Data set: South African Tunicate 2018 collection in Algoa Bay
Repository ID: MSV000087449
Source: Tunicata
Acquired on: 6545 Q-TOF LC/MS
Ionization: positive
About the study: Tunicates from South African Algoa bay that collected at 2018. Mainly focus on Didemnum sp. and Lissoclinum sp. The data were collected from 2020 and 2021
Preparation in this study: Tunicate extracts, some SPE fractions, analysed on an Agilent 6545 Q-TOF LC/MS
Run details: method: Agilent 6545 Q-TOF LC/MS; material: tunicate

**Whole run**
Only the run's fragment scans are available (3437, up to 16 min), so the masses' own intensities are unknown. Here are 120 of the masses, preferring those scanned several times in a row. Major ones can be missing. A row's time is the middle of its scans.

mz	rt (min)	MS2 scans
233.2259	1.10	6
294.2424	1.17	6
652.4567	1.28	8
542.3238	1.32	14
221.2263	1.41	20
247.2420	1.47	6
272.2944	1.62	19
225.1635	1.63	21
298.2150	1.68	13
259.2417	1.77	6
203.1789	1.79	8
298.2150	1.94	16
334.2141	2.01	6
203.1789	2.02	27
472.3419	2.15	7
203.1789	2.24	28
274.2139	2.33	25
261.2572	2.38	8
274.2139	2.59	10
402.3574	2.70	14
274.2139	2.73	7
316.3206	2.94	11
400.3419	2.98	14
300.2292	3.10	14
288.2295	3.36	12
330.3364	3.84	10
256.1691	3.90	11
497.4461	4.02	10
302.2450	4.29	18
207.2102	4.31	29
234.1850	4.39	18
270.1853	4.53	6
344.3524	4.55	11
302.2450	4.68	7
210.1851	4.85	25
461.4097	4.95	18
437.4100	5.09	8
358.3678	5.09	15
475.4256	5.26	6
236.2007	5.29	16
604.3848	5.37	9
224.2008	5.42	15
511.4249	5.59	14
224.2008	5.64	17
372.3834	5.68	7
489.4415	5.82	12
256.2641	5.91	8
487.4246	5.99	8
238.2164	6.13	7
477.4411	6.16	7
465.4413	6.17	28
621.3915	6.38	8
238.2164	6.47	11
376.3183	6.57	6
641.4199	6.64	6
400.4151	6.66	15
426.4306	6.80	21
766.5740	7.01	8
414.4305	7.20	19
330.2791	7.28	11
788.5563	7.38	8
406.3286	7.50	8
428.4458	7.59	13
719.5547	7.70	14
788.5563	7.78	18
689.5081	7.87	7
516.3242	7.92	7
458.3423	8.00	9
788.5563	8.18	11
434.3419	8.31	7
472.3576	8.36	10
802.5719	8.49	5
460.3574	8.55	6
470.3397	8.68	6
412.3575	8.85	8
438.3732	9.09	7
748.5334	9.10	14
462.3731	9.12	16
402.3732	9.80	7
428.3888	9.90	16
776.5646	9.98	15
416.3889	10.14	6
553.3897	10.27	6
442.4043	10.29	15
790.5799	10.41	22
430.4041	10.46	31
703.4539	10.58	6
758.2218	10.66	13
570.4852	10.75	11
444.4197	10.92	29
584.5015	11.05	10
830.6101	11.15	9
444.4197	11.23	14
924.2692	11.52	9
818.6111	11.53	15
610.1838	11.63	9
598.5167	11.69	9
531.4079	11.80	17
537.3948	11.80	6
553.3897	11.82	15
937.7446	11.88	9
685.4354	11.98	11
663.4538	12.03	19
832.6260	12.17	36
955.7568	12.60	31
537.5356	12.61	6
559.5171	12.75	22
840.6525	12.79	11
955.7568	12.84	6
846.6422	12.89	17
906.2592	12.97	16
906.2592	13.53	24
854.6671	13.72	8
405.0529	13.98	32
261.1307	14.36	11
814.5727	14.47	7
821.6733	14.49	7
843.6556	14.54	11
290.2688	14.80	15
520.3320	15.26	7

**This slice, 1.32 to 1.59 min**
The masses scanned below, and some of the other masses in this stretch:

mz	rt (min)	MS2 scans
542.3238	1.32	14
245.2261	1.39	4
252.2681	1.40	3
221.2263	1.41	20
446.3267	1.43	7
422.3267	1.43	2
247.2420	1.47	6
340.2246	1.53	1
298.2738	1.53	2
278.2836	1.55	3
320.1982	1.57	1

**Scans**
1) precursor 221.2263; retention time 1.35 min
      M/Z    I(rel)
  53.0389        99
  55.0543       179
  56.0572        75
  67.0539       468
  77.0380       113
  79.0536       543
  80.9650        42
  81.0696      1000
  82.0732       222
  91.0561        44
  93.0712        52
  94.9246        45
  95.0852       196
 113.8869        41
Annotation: Ion formula C16H29+; adduct and structure open. (p = 0.99).
Peak assignments: 95.0852: C7H11+; 81.0696: C6H9+; 79.0536: C6H7+; 67.0539: C5H7+; 55.0543: C4H7+; 53.0389: C4H5+

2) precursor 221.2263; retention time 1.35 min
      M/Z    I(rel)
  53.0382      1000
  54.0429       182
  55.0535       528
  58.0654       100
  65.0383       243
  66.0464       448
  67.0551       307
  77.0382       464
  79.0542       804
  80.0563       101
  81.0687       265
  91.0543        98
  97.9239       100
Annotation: Ion formula C16H29+; adduct and structure open. (p = 0.95).
Peak assignments: 79.0542: C6H7+; 67.0551: C5H7+; 65.0383: C5H5+; 55.0535: C4H7+; 53.0382: C4H5+

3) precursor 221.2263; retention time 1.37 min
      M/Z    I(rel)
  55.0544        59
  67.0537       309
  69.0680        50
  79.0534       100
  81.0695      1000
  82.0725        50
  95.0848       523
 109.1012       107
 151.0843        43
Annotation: Ion formula C16H29+; adduct and structure open. (p = 1.00).
Peak assignments: 109.1012: C8H13+; 95.0848: C7H11+; 81.0695: C6H9+; 79.0534: C6H7+; 67.0537: C5H7+; 55.0544: C4H7+

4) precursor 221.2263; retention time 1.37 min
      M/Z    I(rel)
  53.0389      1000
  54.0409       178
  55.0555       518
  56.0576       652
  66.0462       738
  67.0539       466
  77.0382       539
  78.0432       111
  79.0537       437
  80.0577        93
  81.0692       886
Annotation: Ion formula C16H29+; adduct and structure open. (p = 0.95).
Peak assignments: 81.0692: C6H9+; 79.0537: C6H7+; 67.0539: C5H7+; 53.0389: C4H5+

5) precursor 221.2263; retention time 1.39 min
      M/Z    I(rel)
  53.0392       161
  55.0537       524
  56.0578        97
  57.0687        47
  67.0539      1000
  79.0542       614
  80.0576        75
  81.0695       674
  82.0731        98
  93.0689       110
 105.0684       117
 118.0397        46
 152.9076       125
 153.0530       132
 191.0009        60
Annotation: Ion formula C16H29+; adduct and structure open. (p = 0.99).
Peak assignments: 93.0689: C7H9+; 81.0695: C6H9+; 79.0542: C6H7+; 67.0539: C5H7+; 55.0537: C4H7+; 53.0392: C4H5+

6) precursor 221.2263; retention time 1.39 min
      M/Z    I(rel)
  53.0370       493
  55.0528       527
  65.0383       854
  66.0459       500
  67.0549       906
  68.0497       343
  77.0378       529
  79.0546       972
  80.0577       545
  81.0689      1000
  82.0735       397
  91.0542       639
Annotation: Ion formula C16H29+; adduct and structure open. (p = 0.99).
Peak assignments: 81.0689: C6H9+; 79.0546: C6H7+; 67.0549: C5H7+; 65.0383: C5H5+

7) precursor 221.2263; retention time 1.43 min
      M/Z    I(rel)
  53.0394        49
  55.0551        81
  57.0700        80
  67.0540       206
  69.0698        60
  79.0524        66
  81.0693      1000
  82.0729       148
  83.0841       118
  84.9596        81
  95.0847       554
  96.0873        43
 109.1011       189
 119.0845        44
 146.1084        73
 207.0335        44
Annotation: Ion formula C16H29+; adduct and structure open. (p = 1.00).
Peak assignments: 109.1011: C8H13+; 95.0847: C7H11+; 81.0693: C6H9+; 69.0698: C5H9+; 67.0540: C5H7+; 57.0700: C4H9+; 55.0551: C4H7+; 53.0394: C4H5+

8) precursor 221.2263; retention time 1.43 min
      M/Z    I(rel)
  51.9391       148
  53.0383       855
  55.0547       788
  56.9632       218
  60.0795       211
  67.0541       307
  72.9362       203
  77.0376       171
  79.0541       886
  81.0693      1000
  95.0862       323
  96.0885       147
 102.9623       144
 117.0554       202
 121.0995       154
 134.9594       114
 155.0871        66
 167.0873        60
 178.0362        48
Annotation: Ion formula C16H29+; adduct and structure open. (p = 0.99).
Peak assignments: 95.0862: C7H11+; 81.0693: C6H9+; 79.0541: C6H7+; 67.0541: C5H7+; 55.0547: C4H7+; 53.0383: C4H5+

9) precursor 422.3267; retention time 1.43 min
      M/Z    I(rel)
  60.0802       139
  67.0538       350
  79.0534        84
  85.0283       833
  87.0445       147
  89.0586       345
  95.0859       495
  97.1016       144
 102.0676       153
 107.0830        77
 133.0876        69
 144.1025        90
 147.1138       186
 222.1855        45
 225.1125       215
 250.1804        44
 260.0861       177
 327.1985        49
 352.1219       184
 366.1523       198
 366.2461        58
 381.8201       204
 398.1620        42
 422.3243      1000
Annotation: Ion formula C25H44NO4+; adduct and structure open. (p = 0.97). Likely class: Fatty Acyls.
Peak assignments: 422.3243: C25H44NO4+ (precursor); 250.1804: C15H24NO2+; 225.1125: C12H17O4+; 222.1855: C14H24NO+; 144.1025: C7H14NO2+; 97.1016: C7H13+; 95.0859: C7H11+; 87.0445: C4H7O2+; 85.0283: C4H5O2+; 79.0534: C6H7+; 67.0538: C5H7+; 60.0802: C3H10N+

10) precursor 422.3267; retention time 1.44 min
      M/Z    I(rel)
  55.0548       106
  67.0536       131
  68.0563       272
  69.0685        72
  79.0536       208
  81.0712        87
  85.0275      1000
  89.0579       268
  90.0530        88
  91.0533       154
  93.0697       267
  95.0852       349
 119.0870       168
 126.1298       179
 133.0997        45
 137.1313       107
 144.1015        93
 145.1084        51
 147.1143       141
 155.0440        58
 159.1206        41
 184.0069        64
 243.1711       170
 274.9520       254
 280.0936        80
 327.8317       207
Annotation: Ion formula C25H44NO4+; adduct and structure open. (p = 0.99). Likely class: Fatty Acyls.
Peak assignments: 144.1015: C7H14NO2+; 95.0852: C7H11+; 93.0697: C7H9+; 91.0533: C7H7+; 85.0275: C4H5O2+; 79.0536: C6H7+; 67.0536: C5H7+; 55.0548: C4H7+

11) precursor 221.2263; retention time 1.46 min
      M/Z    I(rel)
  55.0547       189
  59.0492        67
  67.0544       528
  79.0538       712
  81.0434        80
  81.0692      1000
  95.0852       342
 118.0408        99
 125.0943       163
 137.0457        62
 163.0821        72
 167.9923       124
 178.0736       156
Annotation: Ion formula C16H29+; adduct and structure open. (p = 0.99).
Peak assignments: 95.0852: C7H11+; 81.0692: C6H9+; 79.0538: C6H7+; 67.0544: C5H7+; 55.0547: C4H7+

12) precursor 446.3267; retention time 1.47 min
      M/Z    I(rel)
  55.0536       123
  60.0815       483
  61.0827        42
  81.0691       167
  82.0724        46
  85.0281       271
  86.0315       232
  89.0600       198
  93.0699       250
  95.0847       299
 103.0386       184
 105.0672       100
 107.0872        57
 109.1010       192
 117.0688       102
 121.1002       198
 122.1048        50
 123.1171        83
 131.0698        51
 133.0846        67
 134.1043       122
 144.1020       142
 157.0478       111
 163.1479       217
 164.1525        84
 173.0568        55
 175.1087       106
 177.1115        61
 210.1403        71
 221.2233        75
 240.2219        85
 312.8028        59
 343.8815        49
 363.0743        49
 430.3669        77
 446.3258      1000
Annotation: Ion formula C27H44NO4+; adduct and structure open. (p = 0.99).
Peak assignments: 446.3258: C27H44NO4+ (precursor); 210.1403: C16H18+•; 163.1479: C12H19+; 144.1020: C7H14NO2+; 131.0698: C6H11O3+; 123.1171: C9H15+; 121.1002: C9H13+; 109.1010: C8H13+; 103.0386: C4H7O3+; 95.0847: C7H11+; 93.0699: C7H9+; 85.0281: C4H5O2+; 81.0691: C6H9+; 60.0815: C3H10N+; 55.0536: C4H7+

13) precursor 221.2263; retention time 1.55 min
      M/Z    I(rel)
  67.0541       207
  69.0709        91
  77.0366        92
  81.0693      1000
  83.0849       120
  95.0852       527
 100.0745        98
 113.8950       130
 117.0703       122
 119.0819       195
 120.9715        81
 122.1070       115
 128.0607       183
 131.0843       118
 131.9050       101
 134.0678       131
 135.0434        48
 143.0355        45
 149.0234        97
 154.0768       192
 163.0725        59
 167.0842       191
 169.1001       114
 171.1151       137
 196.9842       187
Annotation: Ion formula probably C16H29+.

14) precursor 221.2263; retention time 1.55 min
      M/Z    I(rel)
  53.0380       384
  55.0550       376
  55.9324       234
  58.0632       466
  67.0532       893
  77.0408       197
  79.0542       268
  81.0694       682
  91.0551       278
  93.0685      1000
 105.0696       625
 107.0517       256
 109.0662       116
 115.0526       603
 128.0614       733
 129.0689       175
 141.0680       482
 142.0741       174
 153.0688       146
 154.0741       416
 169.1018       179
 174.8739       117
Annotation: Ion formula C16H29+; adduct and structure open. This scan alone may not settle the call.

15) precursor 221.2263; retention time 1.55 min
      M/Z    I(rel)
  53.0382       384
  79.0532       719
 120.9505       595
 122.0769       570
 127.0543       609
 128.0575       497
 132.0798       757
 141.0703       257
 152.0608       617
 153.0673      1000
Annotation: Ion formula C16H29+; adduct and structure open. This scan alone may not settle the call. Some main peaks are unassigned, so the spectrum may be mixed.

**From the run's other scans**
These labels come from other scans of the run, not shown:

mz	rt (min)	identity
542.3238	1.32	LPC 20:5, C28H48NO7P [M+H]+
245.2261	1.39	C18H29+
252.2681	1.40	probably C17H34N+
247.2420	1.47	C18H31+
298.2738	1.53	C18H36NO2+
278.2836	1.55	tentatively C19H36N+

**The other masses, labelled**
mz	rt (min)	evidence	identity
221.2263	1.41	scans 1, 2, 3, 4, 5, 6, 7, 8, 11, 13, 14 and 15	C16H29+
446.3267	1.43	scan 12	C27H44NO4+
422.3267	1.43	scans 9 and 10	C25H44NO4+
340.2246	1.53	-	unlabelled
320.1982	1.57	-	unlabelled